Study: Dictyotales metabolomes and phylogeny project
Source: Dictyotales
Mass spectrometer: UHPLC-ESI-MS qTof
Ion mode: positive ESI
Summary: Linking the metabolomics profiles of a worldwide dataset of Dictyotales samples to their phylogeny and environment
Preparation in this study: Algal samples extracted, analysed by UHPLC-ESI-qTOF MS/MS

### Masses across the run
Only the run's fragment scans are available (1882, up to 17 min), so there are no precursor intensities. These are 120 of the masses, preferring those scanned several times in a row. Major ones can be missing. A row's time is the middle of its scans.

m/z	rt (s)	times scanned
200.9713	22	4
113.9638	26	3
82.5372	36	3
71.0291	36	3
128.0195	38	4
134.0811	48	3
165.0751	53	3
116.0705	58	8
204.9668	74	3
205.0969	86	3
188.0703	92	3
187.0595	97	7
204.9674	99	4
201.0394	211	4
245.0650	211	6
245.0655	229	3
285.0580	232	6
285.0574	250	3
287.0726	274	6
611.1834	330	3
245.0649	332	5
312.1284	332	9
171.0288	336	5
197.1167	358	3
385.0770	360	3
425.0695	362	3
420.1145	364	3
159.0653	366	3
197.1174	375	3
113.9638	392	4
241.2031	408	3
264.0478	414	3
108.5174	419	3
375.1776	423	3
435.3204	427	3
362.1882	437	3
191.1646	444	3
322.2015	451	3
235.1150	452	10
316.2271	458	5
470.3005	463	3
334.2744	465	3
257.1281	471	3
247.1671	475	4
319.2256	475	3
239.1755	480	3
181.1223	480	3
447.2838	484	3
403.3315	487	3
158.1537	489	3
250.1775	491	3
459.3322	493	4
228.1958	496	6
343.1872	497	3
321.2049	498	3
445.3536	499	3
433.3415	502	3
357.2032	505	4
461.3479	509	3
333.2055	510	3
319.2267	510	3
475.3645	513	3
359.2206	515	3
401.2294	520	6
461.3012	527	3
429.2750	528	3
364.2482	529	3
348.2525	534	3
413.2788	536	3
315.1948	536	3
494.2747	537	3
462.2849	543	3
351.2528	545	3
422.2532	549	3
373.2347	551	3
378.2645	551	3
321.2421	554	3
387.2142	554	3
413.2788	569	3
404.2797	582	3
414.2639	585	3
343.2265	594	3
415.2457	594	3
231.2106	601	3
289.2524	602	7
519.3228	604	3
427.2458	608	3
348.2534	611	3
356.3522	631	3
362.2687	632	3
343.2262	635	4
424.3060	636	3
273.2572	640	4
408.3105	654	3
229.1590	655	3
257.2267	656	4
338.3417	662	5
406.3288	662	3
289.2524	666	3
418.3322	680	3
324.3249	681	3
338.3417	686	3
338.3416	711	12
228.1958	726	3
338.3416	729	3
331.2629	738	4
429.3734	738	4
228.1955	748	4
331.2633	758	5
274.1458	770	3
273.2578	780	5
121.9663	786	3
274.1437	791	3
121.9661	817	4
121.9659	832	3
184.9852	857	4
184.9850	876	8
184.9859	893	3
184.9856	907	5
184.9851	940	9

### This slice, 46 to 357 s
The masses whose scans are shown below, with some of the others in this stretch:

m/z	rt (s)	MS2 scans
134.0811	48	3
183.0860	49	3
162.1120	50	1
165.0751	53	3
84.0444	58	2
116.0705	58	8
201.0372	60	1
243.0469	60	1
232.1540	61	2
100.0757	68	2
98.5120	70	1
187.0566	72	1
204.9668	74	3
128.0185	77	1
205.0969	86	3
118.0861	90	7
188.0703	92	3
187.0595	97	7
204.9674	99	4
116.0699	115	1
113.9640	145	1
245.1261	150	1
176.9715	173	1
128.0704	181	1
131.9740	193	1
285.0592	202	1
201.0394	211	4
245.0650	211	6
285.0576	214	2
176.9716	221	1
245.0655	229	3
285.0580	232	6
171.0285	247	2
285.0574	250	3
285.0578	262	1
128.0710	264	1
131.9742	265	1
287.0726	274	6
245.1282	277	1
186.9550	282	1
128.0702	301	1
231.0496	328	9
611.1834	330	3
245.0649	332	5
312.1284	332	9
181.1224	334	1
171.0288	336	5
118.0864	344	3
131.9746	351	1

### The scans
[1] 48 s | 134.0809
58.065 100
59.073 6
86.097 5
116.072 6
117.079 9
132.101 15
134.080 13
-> Composition C5H12NO3+; not identified further. (p = 1.00).
Annotated peaks: 134.080 C5H12NO3+ (precursor); 58.065 C3H8N+ loss of C2H4O3

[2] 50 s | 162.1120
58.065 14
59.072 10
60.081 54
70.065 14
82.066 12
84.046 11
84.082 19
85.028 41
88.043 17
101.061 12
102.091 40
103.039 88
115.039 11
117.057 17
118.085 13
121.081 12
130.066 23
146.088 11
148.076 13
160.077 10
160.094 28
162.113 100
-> Composition C7H16NO3+; not identified further. (p = 1.00).
Annotated peaks: 162.113 C7H16NO3+ (precursor); 118.085 C5H12NO2+ loss of C2H4O; 103.039 C4H7O3+ loss of C3H9N; 102.091 C5H12NO+ loss of C2H4O2; 85.028 C4H5O2+; 82.066 C5H8N+; 70.065 C4H8N+ loss of C3H8O3; 60.081 C3H10N+; 58.065 C3H8N+

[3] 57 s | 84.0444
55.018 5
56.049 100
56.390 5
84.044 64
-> Ion C4H6NO+, likely [M+H]+ of C4H5NO; structure open. A better scan would help confirm this. (p = 0.75).
Annotated peaks: 84.044 C4H6NO+ (precursor); 56.049 C3H6N+ loss of CO; 55.018 C3H3O+ loss of CH3N

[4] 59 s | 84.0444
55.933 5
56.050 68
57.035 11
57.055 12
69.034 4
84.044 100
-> Composition C4H6NO+; not identified further. (p = 0.91).
Annotated peaks: 84.044 C4H6NO+ (precursor); 56.050 C3H6N+ loss of CO

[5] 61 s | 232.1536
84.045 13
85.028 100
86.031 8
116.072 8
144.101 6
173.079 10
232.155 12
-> Composition C11H22NO4+; not identified further. A better scan would help confirm this. (p = 0.98).
Annotated peaks: 232.155 C11H22NO4+ (precursor); 85.028 C4H5O2+; 84.045 C4H6NO+

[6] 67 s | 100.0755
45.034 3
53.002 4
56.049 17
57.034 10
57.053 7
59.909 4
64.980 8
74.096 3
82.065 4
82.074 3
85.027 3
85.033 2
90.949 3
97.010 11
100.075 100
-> Composition C5H10NO+; not identified further.

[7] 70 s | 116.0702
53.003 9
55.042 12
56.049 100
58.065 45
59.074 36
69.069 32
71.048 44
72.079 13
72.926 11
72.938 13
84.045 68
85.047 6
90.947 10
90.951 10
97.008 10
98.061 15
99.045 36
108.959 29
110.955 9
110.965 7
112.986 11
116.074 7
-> Ion C5H10NO2+, likely [M+H]+ of C5H9NO2; structure open. (p = 0.92).
Annotated peaks: 99.045 C5H7O2+ loss of NH3; 84.045 C4H6NO+ loss of CH4O; 71.048 C4H7O+ loss of CH3NO; 58.065 C3H8N+ loss of C2H2O2; 56.049 C3H6N+ loss of C2H4O2; 53.003 C3HO+
Chance of each structure for C5H9NO2 [M+H]+: 2-methoxy-3,4-dihydro-2H-pyrrol-5-ol, COC1CCC(O)=N1: 5%; methyl (E)-4-aminobut-2-enoate, COC(=O)C=CCN: 5%; none of these: 90%

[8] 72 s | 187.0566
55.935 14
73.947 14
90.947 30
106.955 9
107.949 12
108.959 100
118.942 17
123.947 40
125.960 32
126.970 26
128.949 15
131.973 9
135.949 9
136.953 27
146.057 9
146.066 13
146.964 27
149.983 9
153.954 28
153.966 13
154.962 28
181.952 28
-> Tentative composition C6H12NaO5+. The call may need more than this one scan. Much of the strong signal is not assigned to this ion.

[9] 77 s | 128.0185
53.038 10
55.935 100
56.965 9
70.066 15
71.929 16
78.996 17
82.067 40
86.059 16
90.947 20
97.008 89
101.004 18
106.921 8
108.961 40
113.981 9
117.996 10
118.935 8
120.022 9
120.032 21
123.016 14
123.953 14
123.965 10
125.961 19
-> No confident formula. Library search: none.

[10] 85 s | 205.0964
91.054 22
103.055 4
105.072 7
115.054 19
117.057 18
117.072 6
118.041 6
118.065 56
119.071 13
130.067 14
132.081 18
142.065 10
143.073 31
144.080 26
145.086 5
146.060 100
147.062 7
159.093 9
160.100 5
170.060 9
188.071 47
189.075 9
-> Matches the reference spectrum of Tryptophan. Formula C11H12N2O2, ion [M+H]+, structure NC(Cc1c[nH]c2ccccc12)C(=O)O. Regioisomers cannot be ruled out by MS2. (Organoheterocyclic compounds / Indoles and derivatives).
Annotated peaks: 188.071 C11H10NO2+ loss of NH3; 170.060 C11H8NO+ loss of H2O + NH3; 146.060 C9H8NO+ loss of C2H5NO; 144.080 C10H10N+ loss of CH3NO2; 143.073 C10H9N+•; 142.065 C10H8N+ loss of CH5NO2; 132.081 C9H10N+ from *Cc1c[nH]c2ccccc12; 118.065 C8H8N+ from *c1c[nH]c2ccccc12; 117.057 C8H7N+•; 115.054 C9H7+ loss of C2H6N2O2; 91.054 C7H7+

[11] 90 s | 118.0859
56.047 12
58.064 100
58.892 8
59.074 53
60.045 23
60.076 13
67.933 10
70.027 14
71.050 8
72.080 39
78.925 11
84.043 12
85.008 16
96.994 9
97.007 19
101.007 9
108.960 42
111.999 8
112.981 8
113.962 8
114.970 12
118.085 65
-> Composition C5H12NO2+; not identified further. (p = 1.00). Class: Carboxylic acids and derivatives.
Annotated peaks: 118.085 C5H12NO2+ (precursor); 72.080 C4H10N+ loss of CH2O2; 71.050 C4H7O+ loss of CH5NO; 60.045 C2H6NO+ loss of C3H6O; 58.064 C3H8N+ loss of C2H4O2

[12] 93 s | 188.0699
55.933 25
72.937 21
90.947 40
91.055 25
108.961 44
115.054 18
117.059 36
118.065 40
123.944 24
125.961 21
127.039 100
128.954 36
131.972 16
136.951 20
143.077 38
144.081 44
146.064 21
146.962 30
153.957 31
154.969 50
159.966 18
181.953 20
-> Tentative composition C11H10NO2+. Much of the strong signal is not assigned to this ion.

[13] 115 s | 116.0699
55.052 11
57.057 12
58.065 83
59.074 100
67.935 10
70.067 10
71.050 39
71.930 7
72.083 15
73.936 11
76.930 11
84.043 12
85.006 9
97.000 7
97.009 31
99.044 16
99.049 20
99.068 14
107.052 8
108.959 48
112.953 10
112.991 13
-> Tentative composition C5H10NO2+.

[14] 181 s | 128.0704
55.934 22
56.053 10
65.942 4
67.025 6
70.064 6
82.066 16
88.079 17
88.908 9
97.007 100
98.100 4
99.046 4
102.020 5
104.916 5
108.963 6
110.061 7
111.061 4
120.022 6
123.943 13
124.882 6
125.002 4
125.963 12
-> Tentative composition C6H10NO2+. Much of the strong signal is not assigned to this ion.

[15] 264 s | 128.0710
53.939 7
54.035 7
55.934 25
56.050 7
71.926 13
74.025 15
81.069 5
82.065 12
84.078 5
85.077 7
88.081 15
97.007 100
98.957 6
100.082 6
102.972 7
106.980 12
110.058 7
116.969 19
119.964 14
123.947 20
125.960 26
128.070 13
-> Tentative composition C6H10NO2+. The call may need more than this one scan. Much of the strong signal is not assigned to this ion.

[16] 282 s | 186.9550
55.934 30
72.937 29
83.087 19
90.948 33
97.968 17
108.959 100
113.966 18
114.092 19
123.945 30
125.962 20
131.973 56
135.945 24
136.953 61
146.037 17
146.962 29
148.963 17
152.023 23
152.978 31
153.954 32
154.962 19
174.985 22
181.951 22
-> Likely inorganic or metal-containing ion. (p = 0.65)

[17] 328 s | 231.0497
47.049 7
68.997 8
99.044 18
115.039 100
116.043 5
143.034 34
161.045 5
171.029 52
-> Composition C9H11O7+; not identified further. (p = 0.98).
Annotated peaks: 171.029 C7H7O5+ loss of C2H4O2; 161.045 C6H9O5+ loss of C3H2O2; 143.034 C6H7O4+ loss of C3H4O3; 115.039 C5H7O3+; 99.044 C5H7O2+; 68.997 C3HO2+; 47.049 C2H7O+

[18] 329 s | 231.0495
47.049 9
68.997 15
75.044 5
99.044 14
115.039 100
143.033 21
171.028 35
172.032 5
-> Ion C9H11O7+, likely [M+H]+ of C9H10O7; structure open. (p = 0.92).
Annotated peaks: 171.028 C7H7O5+ loss of C2H4O2; 143.033 C6H7O4+ loss of C3H4O3; 115.039 C5H7O3+; 99.044 C5H7O2+; 75.044 C3H7O2+; 68.997 C3HO2+; 47.049 C2H7O+
Chance of each structure for C9H10O7 [M+H]+: dimethyl (2S)-4-methoxy-5-oxo-2H-furan-2,3-dicarboxylate, COC(=O)C1=C(OC)C(=O)OC1C(=O)OC: 7%; COC(=O)C1=CC(=O)OC1(OC)C(=O)OC (in silico): 3%; none of these: 90%

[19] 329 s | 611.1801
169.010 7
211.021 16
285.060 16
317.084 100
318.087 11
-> No confident formula. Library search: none.

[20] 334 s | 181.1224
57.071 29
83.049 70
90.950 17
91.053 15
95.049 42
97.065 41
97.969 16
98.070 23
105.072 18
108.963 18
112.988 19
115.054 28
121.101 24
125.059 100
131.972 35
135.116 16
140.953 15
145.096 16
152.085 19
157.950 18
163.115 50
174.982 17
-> Composition C11H17O2+; not identified further.

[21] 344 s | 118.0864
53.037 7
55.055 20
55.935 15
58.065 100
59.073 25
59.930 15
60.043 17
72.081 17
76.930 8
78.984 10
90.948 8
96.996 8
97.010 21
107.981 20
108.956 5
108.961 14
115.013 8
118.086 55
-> Composition C5H12NO2+; not identified further. (p = 0.99).
Annotated peaks: 118.086 C5H12NO2+ (precursor); 72.081 C4H10N+ loss of CH2O2; 58.065 C3H8N+ loss of C2H4O2

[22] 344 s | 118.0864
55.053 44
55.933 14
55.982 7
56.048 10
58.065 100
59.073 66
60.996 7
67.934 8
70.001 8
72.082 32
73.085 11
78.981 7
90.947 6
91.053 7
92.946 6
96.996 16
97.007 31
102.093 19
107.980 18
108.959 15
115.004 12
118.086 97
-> Composition C5H12NO2+; not identified further. (p = 0.99).
Annotated peaks: 118.086 C5H12NO2+ (precursor); 58.065 C3H8N+ loss of C2H4O2; 55.053 C4H7+ loss of CH5NO2

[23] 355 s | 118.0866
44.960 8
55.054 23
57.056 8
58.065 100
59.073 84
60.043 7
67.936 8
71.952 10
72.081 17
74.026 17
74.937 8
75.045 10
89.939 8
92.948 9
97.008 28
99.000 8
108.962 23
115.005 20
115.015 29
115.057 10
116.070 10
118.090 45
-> Composition C5H12NO2+; not identified further. (p = 0.94).
Annotated peaks: 72.081 C4H10N+ loss of CH2O2; 58.065 C3H8N+ loss of C2H4O2; 55.054 C4H7+ loss of CH5NO2

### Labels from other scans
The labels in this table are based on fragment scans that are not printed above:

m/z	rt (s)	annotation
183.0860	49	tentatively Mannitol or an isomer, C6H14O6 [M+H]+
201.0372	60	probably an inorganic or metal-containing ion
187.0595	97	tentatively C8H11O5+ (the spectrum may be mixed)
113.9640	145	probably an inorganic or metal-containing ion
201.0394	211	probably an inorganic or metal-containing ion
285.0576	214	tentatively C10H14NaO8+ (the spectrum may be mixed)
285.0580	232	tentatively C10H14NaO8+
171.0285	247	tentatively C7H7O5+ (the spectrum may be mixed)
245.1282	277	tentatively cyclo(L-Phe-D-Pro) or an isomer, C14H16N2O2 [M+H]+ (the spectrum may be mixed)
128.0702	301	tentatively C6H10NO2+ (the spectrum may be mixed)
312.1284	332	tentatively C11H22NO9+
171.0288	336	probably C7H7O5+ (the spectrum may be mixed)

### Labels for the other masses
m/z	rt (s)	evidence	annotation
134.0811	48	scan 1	C5H12NO3+
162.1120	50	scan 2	C7H16NO3+
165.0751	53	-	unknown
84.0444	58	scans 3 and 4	probably C4H5NO [M+H]+
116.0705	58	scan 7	probably C5H9NO2 [M+H]+
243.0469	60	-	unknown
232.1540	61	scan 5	probably C11H22NO4+
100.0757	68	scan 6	probably C5H10NO+
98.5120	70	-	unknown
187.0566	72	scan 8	tentatively C6H12NaO5+ (the spectrum may be mixed)
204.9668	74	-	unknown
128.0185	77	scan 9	unknown
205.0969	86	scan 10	putatively Tryptophan, C11H12N2O2 [M+H]+
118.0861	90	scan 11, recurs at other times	C5H12NO2+ (perhaps background, or a peak's tail)
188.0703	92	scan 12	tentatively C11H10NO2+ (the spectrum may be mixed)
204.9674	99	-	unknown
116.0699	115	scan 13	tentatively C5H10NO2+
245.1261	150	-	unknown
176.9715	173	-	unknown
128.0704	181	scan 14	tentatively C6H10NO2+ (the spectrum may be mixed)
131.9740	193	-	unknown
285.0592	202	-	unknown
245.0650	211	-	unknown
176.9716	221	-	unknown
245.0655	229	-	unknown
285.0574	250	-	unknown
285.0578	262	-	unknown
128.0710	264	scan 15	tentatively C6H10NO2+ (the spectrum may be mixed)
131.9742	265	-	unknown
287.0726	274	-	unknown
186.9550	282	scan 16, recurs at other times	probably an inorganic or metal-containing ion (perhaps background, or a peak's tail)
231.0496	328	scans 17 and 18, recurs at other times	probably C9H10O7 [M+H]+ (perhaps background, or a peak's tail)
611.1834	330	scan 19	unknown
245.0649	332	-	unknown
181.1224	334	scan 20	probably C11H17O2+
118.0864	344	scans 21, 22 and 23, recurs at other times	C5H12NO2+ (perhaps background, or a peak's tail)
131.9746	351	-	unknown